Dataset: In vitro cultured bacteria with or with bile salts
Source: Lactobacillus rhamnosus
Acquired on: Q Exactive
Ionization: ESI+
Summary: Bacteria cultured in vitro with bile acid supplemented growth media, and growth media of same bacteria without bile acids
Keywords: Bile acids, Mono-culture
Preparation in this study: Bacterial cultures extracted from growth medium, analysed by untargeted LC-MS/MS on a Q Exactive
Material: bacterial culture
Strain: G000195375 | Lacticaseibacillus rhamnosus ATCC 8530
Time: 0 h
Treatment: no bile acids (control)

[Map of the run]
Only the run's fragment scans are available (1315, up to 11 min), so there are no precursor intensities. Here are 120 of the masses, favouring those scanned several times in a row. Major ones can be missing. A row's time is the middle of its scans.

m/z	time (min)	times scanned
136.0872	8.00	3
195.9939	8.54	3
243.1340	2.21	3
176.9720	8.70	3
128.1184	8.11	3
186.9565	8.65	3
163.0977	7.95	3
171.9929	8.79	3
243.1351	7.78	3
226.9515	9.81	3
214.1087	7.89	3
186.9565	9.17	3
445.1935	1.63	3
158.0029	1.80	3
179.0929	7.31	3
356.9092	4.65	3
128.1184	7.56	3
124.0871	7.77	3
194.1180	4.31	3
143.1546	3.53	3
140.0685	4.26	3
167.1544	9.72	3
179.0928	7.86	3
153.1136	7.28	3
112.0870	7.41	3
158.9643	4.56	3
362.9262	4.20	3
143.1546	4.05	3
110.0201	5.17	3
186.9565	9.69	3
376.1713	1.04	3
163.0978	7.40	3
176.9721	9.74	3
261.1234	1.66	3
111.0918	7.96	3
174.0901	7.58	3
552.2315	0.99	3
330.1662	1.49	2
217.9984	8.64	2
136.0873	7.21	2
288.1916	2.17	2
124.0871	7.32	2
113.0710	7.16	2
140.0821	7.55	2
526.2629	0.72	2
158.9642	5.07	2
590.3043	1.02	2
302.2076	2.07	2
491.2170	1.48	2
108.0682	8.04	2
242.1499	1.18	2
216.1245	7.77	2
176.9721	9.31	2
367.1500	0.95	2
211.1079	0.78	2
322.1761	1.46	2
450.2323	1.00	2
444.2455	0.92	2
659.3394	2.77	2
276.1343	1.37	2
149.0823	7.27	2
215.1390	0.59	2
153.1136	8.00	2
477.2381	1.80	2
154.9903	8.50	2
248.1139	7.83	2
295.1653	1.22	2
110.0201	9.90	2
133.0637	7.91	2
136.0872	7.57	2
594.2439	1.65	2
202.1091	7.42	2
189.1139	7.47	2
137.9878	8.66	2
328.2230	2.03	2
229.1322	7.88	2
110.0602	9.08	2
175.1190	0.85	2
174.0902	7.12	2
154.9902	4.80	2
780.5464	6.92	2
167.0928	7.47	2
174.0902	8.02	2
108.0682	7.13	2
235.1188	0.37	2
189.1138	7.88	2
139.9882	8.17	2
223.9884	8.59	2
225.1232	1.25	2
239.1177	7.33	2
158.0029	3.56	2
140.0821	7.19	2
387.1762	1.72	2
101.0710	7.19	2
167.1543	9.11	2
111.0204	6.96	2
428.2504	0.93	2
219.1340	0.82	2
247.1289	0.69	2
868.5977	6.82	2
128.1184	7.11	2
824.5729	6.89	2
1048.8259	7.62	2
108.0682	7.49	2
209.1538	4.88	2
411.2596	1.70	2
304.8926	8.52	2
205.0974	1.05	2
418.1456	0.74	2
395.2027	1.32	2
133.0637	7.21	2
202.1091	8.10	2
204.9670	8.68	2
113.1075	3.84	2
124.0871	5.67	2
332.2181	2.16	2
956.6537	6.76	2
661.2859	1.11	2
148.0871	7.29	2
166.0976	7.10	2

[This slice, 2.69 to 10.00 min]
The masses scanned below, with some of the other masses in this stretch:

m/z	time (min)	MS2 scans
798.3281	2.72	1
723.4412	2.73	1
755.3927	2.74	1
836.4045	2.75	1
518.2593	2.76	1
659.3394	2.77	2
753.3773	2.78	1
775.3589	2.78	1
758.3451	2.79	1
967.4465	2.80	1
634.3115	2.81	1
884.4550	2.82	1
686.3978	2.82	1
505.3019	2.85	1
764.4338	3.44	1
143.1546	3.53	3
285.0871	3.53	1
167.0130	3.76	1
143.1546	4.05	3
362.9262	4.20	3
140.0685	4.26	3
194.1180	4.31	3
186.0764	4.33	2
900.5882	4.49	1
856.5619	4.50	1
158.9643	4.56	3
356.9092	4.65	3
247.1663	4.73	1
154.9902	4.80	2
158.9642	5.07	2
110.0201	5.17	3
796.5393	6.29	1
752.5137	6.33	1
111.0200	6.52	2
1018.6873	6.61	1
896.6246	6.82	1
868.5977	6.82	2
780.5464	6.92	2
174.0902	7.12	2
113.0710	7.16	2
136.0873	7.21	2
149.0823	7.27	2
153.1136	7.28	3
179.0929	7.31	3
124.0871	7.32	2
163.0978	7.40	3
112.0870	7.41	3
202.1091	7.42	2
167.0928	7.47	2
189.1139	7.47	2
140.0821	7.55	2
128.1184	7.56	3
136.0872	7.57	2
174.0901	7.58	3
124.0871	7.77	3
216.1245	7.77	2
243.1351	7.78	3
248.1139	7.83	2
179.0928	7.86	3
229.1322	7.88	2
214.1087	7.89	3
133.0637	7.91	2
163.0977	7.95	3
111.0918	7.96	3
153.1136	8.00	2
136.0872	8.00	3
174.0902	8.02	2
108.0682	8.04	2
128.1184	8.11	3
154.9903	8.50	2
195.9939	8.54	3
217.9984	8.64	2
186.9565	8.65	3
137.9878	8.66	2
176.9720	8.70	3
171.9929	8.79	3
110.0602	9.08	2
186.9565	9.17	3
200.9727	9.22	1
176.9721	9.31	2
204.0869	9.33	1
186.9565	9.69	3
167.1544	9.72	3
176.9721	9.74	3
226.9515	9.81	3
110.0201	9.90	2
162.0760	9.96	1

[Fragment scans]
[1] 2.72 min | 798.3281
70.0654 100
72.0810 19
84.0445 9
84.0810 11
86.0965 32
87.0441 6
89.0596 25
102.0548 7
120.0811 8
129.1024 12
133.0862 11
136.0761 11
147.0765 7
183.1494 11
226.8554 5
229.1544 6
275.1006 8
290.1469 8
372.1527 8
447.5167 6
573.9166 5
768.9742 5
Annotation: C35H49N7NaO13+; most likely C35H49N7O13 as [M+Na]+. No structure assigned. Class: Polypeptides. Another ion of the same compound would help confirm this.
Peak assignments: m/z 70.0654 C4H8N+; m/z 72.0810 C4H10N+; m/z 84.0445 C4H6NO+; m/z 84.0810 C5H10N+; m/z 86.0965 C5H12N+; m/z 87.0441 C4H7O2+; m/z 89.0596 C4H9O2+; m/z 102.0548 C4H8NO2+; m/z 120.0811 C8H10N+; m/z 129.1024 C6H13N2O+; m/z 133.0862 C6H13O3+; m/z 136.0761 C8H10NO+; m/z 147.0765 C5H11N2O3+; m/z 183.1494 C10H19N2O+; m/z 229.1544 C11H21N2O3+

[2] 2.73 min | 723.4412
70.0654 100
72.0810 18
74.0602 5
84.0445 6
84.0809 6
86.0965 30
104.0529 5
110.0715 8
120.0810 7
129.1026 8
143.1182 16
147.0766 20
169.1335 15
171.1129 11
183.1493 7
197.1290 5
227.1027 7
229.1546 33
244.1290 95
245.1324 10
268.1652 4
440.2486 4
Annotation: By mass alone: 171.1129 C8H15N2O2+, 147.0766 C5H11N2O3+, 143.1182 C7H15N2O+, 129.1026 C6H13N2O+, 120.0810 C8H10N+, 110.0715 C5H8N3+, 86.0965 C5H12N+, 84.0809 C5H10N+, 84.0445 C4H6NO+, 72.0810 C4H10N+, 70.0654 C4H8N+.

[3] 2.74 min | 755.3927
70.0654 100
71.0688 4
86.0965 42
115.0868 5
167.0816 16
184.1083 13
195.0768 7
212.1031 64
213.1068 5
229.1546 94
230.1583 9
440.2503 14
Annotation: C33H55N8O12+; most likely C33H54N8O12 as [M+H]+. No structure assigned.
Peak assignments: m/z 70.0654 C4H8N+; m/z 86.0965 C5H12N+; m/z 115.0868 C5H11N2O+; m/z 167.0816 C8H11N2O2+; m/z 184.1083 C8H14N3O2+; m/z 195.0768 C9H11N2O3+; m/z 212.1031 C9H14N3O3+; m/z 229.1546 C11H21N2O3+

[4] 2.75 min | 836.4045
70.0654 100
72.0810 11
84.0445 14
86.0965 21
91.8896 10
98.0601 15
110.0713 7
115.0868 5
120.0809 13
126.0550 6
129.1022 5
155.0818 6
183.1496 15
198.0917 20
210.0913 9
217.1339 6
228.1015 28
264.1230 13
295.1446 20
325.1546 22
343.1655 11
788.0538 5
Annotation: By mass alone: 155.0818 C7H11N2O2+, 129.1022 C6H13N2O+, 126.0550 C6H8NO2+, 120.0809 C8H10N+, 115.0868 C5H11N2O+, 110.0713 C5H8N3+, 98.0601 C5H8NO+, 86.0965 C5H12N+, 84.0445 C4H6NO+, 72.0810 C4H10N+, 70.0654 C4H8N+.

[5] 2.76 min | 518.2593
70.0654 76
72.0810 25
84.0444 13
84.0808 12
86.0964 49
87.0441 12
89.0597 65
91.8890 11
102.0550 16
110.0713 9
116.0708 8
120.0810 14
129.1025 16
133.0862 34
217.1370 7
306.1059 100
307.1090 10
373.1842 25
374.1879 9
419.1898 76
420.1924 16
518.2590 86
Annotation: C23H37N5NaO7+; most likely C23H37N5O7 as [M+Na]+. No structure assigned.
Peak assignments: m/z 70.0654 C4H8N+; m/z 72.0810 C4H10N+; m/z 84.0444 C4H6NO+; m/z 84.0808 C5H10N+; m/z 86.0964 C5H12N+; m/z 87.0441 C4H7O2+; m/z 89.0597 C4H9O2+; m/z 102.0550 C4H8NO2+; m/z 110.0713 C5H8N3+; m/z 116.0708 C5H10NO2+; m/z 120.0810 C8H10N+; m/z 129.1025 C6H13N2O+; m/z 133.0862 C6H13O3+; m/z 373.1842 C17H26N4NaO4+ (loss of C6H11NO3); m/z 419.1898 C18H28N4NaO6+ (loss of C5H9NO); m/z 518.2590 precursor

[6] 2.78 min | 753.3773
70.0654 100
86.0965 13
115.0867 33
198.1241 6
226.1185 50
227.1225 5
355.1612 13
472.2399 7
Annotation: C33H53N8O12+; most likely C33H52N8O12 as [M+H]+. No structure assigned.
Peak assignments: m/z 70.0654 C4H8N+; m/z 86.0965 C5H12N+; m/z 115.0867 C5H11N2O+; m/z 198.1241 C9H16N3O2+; m/z 226.1185 C10H16N3O3+
Chance of each structure for C33H52N8O12 [M+H]+: CC(C)CC(NC(=O)CNC(=O)C1CCC(=O)N1)C(=O)N1CCCC1C(=O)NC(CCC(N)=O)C(=O)NC(CCC(=O)O)C(=O)NC(C(=O)O)C(C)C (in silico) (0.06); CCC(C)C(NC(=O)CNC(=O)C1CCC(=O)N1)C(=O)N1CCCC1C(=O)NC(CCC(N)=O)C(=O)NC(CCC(=O)O)C(=O)NC(C(=O)O)C(C)C (in silico) (0.04); something else (0.90)

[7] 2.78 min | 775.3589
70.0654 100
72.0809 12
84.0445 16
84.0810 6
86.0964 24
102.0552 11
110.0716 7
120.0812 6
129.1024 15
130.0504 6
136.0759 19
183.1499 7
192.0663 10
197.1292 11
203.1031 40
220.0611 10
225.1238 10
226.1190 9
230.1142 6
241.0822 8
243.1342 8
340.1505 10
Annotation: Appears at about the same time as scan 6, and together they fit one molecule, C33H52N8O12, as [M+H]+ there and [M+Na]+ here. So this ion is probably C33H52N8NaO12+.
Peak assignments: m/z 70.0654 C4H8N+; m/z 72.0809 C4H10N+; m/z 84.0445 C4H6NO+; m/z 84.0810 C5H10N+; m/z 86.0964 C5H12N+; m/z 102.0552 C4H8NO2+; m/z 110.0716 C5H8N3+; m/z 120.0812 C8H10N+; m/z 129.1024 C6H13N2O+; m/z 130.0504 C5H8NO3+; m/z 136.0759 C8H10NO+; m/z 183.1499 C10H19N2O+; m/z 192.0663 C10H10NO3+; m/z 197.1292 C10H17N2O2+; m/z 203.1031 C8H15N2O4+; m/z 225.1238 C11H17N2O3+; m/z 226.1190 C10H16N3O3+; m/z 241.0822 C10H13N2O5+; m/z 243.1342 C11H19N2O4+

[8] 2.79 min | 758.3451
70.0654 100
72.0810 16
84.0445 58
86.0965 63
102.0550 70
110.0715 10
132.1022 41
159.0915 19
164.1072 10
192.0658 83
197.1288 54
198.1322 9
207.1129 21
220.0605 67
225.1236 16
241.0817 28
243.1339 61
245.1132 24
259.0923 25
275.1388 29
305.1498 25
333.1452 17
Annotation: By mass alone: 164.1072 C10H14NO+, 159.0915 C10H11N2+, 132.1022 C6H14NO2+, 110.0715 C5H8N3+, 102.0550 C4H8NO2+, 86.0965 C5H12N+, 84.0445 C4H6NO+, 72.0810 C4H10N+, 70.0654 C4H8N+.

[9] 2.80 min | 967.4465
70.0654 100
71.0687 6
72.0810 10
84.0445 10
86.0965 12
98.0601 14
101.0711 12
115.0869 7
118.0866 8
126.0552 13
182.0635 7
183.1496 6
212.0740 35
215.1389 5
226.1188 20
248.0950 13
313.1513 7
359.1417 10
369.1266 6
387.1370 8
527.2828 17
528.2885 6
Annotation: By mass alone: 126.0552 C6H8NO2+, 118.0866 C5H12NO2+, 115.0869 C5H11N2O+, 101.0711 C4H9N2O+, 98.0601 C5H8NO+, 86.0965 C5H12N+, 84.0445 C4H6NO+, 72.0810 C4H10N+, 70.0654 C4H8N+.

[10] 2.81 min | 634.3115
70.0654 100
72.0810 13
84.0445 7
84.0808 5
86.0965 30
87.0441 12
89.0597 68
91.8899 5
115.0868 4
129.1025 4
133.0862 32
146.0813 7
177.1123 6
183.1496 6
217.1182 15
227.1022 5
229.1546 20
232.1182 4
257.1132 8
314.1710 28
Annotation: By mass alone: 146.0813 C6H12NO3+, 133.0862 C6H13O3+, 89.0597 C4H9O2+, 87.0441 C4H7O2+, 86.0965 C5H12N+, 84.0445 C4H6NO+, 72.0810 C4H10N+, 70.0654 C4H8N+.

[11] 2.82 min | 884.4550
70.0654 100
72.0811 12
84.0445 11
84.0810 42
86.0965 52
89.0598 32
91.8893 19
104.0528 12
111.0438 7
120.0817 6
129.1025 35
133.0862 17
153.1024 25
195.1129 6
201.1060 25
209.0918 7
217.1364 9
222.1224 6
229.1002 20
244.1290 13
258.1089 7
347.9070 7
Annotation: By mass alone: 153.1024 C8H13N2O+, 133.0862 C6H13O3+, 129.1025 C6H13N2O+, 89.0598 C4H9O2+, 86.0965 C5H12N+, 84.0810 C5H10N+, 84.0445 C4H6NO+, 72.0811 C4H10N+, 70.0654 C4H8N+.

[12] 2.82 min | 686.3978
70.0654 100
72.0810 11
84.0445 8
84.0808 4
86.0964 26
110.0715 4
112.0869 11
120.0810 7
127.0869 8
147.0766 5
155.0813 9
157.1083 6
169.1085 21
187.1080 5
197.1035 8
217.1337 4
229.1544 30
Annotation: Tentatively CCC(C)C(NC(=O)C1CCCN1C(=O)C(Cc1ccccc1)NC(=O)C1CCCN1C(=O)CNC(=O)C(N)CCCNC(=N)N)C(=O)O or a related isomer (C33H51N9O7, [M+H]+). Class: Polypeptides.
Peak assignments: m/z 70.0654 C4H8N+; m/z 72.0810 C4H10N+; m/z 84.0445 C4H6NO+; m/z 84.0808 C5H10N+; m/z 86.0964 C5H12N+; m/z 110.0715 C5H8N3+; m/z 112.0869 C5H10N3+; m/z 120.0810 C8H10N+; m/z 127.0869 C6H11N2O+; m/z 147.0766 C5H11N2O3+; m/z 155.0813 C7H11N2O2+; m/z 157.1083 C6H13N4O+; m/z 169.1085 C7H13N4O+; m/z 187.1080 C8H15N2O3+; m/z 197.1035 C8H13N4O2+; m/z 217.1337 C13H17N2O+; m/z 229.1544 C11H21N2O3+
Chance of each structure for C33H51N9O7 [M+H]+: CCC(C)C(NC(=O)C1CCCN1C(=O)C(Cc1ccccc1)NC(=O)C1CCCN1C(=O)CNC(=O)C(N)CCCNC(=N)N)C(=O)O (0.32); CC(C)CC(NC(=O)C1CCCN1C(=O)C(Cc1ccccc1)NC(=O)C1CCCN1C(=O)CNC(=O)C(N)CCCNC(=N)N)C(=O)O (in silico) (0.03); something else (0.65)

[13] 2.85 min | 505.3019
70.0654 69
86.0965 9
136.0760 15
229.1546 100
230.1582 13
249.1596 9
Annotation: Tentatively CCC(C)C(NC(=O)C1CCCN1C(=O)C(NC(=O)C(N)Cc1ccc(O)cc1)C(C)CC)C(=O)O or a related isomer (C26H40N4O6, [M+H]+).
Peak assignments: m/z 70.0654 C4H8N+; m/z 86.0965 C5H12N+; m/z 136.0760 C8H10NO+; m/z 229.1546 C11H21N2O3+; m/z 249.1596 C14H21N2O2+

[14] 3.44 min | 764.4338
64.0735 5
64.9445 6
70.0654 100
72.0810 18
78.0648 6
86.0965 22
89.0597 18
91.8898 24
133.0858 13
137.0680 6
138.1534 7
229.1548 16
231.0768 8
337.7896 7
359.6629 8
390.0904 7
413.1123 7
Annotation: By mass alone: 133.0858 C6H13O3+, 89.0597 C4H9O2+, 86.0965 C5H12N+, 72.0810 C4H10N+, 70.0654 C4H8N+.

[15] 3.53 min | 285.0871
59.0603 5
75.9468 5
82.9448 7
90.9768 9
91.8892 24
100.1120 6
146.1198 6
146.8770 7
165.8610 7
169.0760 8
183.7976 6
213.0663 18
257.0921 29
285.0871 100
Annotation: Best ion formula, uncertain: C15H13N2O4+.

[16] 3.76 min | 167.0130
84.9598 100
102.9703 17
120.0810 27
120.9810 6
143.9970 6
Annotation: Reads as calcium adduct ion (CaC5H7N2O2+).

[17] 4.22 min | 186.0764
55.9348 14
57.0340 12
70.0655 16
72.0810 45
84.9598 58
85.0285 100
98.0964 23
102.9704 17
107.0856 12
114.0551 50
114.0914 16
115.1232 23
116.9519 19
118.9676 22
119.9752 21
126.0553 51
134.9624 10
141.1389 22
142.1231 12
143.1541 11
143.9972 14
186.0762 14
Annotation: Best ion formula, uncertain: C8H12NO4+.
Peak assignments: m/z 57.0340 C3H5O+ (loss of C5H7NO3); m/z 70.0655 C4H8N+ (loss of C4H4O4); m/z 72.0810 C4H10N+ (loss of C4H2O4); m/z 85.0285 C4H5O2+ (loss of C4H7NO2); m/z 98.0964 C6H12N+ (loss of C2O4); m/z 114.0551 C5H8NO2+ (loss of C3H4O2); m/z 114.0914 C6H12NO+ (loss of C2O3); m/z 126.0553 C6H8NO2+ (loss of C2H4O2); m/z 186.0762 precursor

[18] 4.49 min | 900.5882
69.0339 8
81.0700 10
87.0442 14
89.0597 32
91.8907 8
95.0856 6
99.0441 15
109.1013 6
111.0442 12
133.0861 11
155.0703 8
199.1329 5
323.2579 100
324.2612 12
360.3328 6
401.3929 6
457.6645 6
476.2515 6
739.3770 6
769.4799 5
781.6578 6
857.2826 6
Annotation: By mass alone: 155.0703 C8H11O3+, 133.0861 C6H13O3+, 111.0442 C6H7O2+, 109.1013 C8H13+, 99.0441 C5H7O2+, 95.0856 C7H11+, 89.0597 C4H9O2+, 87.0442 C4H7O2+, 81.0700 C6H9+, 69.0339 C4H5O+.

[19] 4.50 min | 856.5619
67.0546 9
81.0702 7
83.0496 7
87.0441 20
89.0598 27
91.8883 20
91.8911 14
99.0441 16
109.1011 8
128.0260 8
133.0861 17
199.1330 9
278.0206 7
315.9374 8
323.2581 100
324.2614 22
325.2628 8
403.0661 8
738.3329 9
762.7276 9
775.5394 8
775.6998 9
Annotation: By mass alone: 133.0861 C6H13O3+, 109.1011 C8H13+, 99.0441 C5H7O2+, 89.0598 C4H9O2+, 87.0441 C4H7O2+, 83.0496 C5H7O+, 81.0702 C6H9+, 67.0546 C5H7+.

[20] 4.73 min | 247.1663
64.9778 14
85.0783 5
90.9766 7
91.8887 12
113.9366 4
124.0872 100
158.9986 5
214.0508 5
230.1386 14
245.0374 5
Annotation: Best ion formula, uncertain: C12H19N6+. A better scan would help confirm this.
Peak assignments: m/z 124.0872 C6H10N3+ (loss of C6H9N3)

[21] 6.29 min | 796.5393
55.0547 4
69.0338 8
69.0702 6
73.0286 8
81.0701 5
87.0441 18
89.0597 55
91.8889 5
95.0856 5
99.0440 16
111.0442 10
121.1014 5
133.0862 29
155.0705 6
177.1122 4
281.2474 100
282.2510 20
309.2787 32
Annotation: By mass alone: 155.0705 C8H11O3+, 133.0862 C6H13O3+, 121.1014 C9H13+, 111.0442 C6H7O2+, 99.0440 C5H7O2+, 95.0856 C7H11+, 89.0597 C4H9O2+, 87.0441 C4H7O2+, 81.0701 C6H9+, 73.0286 C3H5O2+, 69.0702 C5H9+, 69.0338 C4H5O+.

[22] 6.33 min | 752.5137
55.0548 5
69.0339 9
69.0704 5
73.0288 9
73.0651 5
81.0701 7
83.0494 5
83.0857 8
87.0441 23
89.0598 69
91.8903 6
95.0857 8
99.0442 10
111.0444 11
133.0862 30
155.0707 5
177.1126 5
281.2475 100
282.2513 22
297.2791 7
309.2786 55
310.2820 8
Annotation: By mass alone: 155.0707 C8H11O3+, 133.0862 C6H13O3+, 111.0444 C6H7O2+, 99.0442 C5H7O2+, 95.0857 C7H11+, 89.0598 C4H9O2+, 87.0441 C4H7O2+, 83.0857 C6H11+, 83.0494 C5H7O+, 81.0701 C6H9+, 73.0651 C4H9O+, 73.0288 C3H5O2+, 69.0704 C5H9+, 69.0339 C4H5O+, 55.0548 C4H7+. Candidate ion formulas, none certain: C38H74NO13+, score 0.24.

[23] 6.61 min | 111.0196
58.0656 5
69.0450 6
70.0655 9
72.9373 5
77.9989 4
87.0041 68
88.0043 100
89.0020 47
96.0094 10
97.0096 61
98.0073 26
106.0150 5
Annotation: No confident match or formula.

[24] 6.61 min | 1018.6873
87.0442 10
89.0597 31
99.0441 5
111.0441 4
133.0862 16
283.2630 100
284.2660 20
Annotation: By mass alone: 133.0862 C6H13O3+, 99.0441 C5H7O2+, 89.0597 C4H9O2+, 87.0442 C4H7O2+.

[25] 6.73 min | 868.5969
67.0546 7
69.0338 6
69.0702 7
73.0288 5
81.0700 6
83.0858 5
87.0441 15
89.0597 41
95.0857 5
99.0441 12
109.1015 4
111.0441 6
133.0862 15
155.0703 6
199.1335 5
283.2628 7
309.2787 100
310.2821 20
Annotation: Best ion formula, uncertain: C42H87NNaO15+. Another ion of the same compound would help confirm this.
Peak assignments: m/z 67.0546 C5H7+; m/z 69.0338 C4H5O+; m/z 69.0702 C5H9+; m/z 73.0288 C3H5O2+; m/z 81.0700 C6H9+; m/z 83.0858 C6H11+; m/z 87.0441 C4H7O2+; m/z 89.0597 C4H9O2+; m/z 95.0857 C7H11+; m/z 99.0441 C5H7O2+; m/z 109.1015 C8H13+; m/z 111.0441 C6H7O2+; m/z 133.0862 C6H13O3+; m/z 155.0703 C8H11O3+; m/z 199.1335 C11H19O3+; m/z 283.2628 C18H35O2+; m/z 309.2787 C20H37O2+

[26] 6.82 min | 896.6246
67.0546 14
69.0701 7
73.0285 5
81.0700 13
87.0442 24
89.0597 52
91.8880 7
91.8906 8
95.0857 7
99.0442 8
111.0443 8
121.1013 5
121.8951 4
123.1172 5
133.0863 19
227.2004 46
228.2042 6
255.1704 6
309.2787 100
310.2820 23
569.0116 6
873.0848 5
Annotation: By mass alone: 133.0863 C6H13O3+, 123.1172 C9H15+, 111.0443 C6H7O2+, 99.0442 C5H7O2+, 95.0857 C7H11+, 89.0597 C4H9O2+, 87.0442 C4H7O2+, 81.0700 C6H9+, 69.0701 C5H9+, 67.0546 C5H7+.

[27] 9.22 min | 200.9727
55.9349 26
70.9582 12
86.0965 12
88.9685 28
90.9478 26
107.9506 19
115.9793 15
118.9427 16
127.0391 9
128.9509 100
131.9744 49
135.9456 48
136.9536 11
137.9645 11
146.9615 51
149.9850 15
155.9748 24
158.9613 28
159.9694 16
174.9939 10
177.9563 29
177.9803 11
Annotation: Reads as iron adduct ion (FeC5H7NO4+).

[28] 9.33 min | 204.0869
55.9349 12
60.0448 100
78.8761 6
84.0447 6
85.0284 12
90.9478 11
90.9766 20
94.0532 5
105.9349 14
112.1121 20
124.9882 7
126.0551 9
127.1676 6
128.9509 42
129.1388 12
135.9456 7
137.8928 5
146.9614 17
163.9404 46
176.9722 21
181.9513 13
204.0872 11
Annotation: Best ion formula, uncertain: C8H14NO5+. The call may need more than this one scan. Some main peaks are unassigned, so the spectrum may be mixed.

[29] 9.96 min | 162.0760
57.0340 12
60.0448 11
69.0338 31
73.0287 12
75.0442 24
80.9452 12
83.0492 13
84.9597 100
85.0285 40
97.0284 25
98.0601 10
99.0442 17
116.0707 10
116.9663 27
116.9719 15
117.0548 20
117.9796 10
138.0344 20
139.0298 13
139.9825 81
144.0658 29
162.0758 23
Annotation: The ion is C6H12NO4+.

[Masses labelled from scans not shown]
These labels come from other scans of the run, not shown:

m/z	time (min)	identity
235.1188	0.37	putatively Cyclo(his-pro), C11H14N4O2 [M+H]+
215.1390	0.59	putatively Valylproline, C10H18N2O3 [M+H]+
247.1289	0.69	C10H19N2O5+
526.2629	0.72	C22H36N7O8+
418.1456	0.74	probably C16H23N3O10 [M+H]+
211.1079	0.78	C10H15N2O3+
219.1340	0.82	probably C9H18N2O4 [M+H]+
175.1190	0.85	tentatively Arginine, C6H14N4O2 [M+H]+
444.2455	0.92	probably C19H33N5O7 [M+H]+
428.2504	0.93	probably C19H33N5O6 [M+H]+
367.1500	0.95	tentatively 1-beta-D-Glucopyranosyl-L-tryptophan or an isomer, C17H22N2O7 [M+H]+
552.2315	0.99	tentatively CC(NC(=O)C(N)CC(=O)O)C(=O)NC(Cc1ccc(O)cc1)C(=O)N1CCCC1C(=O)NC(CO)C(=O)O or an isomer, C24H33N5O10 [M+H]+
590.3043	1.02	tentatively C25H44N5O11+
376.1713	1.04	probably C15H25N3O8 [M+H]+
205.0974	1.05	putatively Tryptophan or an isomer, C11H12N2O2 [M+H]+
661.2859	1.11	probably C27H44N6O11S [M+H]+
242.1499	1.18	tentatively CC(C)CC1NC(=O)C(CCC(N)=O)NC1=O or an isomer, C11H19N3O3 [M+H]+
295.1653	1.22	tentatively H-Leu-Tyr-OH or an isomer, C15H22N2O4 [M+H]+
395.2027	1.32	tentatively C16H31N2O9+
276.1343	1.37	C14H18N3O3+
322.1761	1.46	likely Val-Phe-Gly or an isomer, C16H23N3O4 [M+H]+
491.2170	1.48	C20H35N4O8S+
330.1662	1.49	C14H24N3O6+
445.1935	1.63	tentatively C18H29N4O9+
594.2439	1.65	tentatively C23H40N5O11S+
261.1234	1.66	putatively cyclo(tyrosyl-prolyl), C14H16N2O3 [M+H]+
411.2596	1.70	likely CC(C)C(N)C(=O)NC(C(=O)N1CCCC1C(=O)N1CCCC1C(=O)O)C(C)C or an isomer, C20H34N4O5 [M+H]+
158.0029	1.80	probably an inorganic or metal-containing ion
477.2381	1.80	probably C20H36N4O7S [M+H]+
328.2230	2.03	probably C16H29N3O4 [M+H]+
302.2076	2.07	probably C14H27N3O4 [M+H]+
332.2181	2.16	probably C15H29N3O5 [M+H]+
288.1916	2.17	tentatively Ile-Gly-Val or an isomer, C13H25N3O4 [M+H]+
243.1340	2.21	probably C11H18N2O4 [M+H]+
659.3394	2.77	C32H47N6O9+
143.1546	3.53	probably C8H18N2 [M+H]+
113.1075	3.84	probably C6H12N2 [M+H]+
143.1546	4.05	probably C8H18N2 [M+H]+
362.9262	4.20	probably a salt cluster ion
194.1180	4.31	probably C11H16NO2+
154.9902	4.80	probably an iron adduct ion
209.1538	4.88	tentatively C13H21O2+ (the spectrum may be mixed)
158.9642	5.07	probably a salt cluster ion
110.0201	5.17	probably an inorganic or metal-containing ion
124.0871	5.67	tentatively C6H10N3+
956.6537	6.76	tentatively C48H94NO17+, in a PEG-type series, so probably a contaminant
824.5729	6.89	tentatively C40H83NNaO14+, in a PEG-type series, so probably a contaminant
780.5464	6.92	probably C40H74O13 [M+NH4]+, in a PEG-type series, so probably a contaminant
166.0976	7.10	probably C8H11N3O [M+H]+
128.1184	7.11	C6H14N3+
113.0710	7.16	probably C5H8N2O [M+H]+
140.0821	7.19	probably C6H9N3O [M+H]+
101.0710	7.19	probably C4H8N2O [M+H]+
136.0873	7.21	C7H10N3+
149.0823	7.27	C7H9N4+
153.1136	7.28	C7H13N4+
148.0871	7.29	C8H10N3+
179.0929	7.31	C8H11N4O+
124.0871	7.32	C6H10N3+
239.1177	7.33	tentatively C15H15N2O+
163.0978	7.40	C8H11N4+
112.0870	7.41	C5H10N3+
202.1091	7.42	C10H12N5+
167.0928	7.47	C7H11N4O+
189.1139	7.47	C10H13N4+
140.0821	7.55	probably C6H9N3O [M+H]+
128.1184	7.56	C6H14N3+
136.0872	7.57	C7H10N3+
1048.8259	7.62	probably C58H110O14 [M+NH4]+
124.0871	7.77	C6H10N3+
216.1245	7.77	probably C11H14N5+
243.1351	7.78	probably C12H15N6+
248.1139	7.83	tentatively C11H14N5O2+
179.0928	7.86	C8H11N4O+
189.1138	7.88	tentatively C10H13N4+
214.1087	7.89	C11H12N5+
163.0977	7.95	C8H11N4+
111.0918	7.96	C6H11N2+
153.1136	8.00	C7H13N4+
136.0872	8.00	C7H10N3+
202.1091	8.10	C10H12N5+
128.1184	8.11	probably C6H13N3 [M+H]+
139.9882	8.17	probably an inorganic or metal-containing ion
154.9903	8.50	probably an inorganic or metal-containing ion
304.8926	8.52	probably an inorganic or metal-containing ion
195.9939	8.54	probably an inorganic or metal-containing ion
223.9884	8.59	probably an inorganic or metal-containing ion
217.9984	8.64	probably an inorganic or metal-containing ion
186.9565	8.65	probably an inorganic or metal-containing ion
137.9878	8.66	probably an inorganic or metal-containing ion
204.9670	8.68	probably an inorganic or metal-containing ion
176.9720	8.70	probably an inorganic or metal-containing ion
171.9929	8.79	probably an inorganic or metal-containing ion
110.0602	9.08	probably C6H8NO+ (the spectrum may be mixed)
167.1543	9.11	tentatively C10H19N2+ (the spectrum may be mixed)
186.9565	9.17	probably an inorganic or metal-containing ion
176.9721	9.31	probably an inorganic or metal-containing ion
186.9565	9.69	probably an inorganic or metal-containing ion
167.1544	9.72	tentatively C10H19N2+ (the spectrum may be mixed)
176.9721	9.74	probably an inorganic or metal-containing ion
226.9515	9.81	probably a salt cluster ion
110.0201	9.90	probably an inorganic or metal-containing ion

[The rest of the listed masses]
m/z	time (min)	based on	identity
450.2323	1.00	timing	probably [M+Na]+ of the molecule that gives 428.2504 (C19H33N5O6)
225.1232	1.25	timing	probably [M+H-NH3]+ of the molecule that gives 242.1499 (tentatively CC(C)CC1NC(=O)C(CCC(N)=O)NC1=O or an isomer)
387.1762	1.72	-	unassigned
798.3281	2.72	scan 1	probably C35H49N7O13 [M+Na]+
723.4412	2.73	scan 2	unassigned
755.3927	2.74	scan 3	probably C33H54N8O12 [M+H]+
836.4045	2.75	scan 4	unassigned
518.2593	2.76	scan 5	probably C23H37N5O7 [M+Na]+
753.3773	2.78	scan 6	probably C33H52N8O12 [M+H]+
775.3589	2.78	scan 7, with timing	probably [M+Na]+ of the molecule that gives 753.3773 (C33H52N8O12)
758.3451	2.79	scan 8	unassigned
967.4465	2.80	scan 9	unassigned
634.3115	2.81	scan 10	unassigned
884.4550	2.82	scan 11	unassigned
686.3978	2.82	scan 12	tentatively CCC(C)C(NC(=O)C1CCCN1C(=O)C(Cc1ccccc1)NC(=O)C1CCCN1C(=O)CNC(=O)C(N)CCCNC(=N)N)C(=O)O or an isomer, C33H51N9O7 [M+H]+
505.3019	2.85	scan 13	tentatively CCC(C)C(NC(=O)C1CCCN1C(=O)C(NC(=O)C(N)Cc1ccc(O)cc1)C(C)CC)C(=O)O or an isomer, C26H40N4O6 [M+H]+
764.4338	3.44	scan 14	unassigned
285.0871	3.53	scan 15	tentatively C15H13N2O4+
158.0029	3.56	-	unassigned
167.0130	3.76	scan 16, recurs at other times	probably a calcium adduct ion (perhaps background, or a peak's tail)
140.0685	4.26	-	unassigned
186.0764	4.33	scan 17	tentatively C8H12NO4+
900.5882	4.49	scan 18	unassigned
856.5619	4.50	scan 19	unassigned
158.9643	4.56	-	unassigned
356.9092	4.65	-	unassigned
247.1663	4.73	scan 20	tentatively C12H19N6+
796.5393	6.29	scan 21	unassigned
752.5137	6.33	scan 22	unassigned
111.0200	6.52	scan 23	unassigned
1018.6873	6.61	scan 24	unassigned
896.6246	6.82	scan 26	unassigned
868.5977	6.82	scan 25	tentatively C42H87NNaO15+, in a PEG-type series, so probably a contaminant
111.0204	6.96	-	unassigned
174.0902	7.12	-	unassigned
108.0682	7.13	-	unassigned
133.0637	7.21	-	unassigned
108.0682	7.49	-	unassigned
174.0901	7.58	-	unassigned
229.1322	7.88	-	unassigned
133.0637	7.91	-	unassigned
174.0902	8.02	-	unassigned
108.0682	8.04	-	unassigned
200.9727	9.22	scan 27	probably an iron adduct ion
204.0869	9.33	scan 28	tentatively C8H14NO5+ (the spectrum may be mixed)
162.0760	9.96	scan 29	probably C6H12NO4+

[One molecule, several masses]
- At 0.93 min, 2 masses probably come from one molecule, C19H33N5O6: 428.2504 [M+H]+ and 450.2323 [M+Na]+.
- At 1.18 min, 2 masses probably come from one molecule, tentatively CC(C)CC1NC(=O)C(CCC(N)=O)NC1=O or an isomer (C11H19N3O3): 242.1499 [M+H]+ and 225.1232 [M+H-NH3]+.
- At 2.78 min, 2 masses probably come from one molecule, C33H52N8O12: 753.3773 [M+H]+ and 775.3589 [M+Na]+.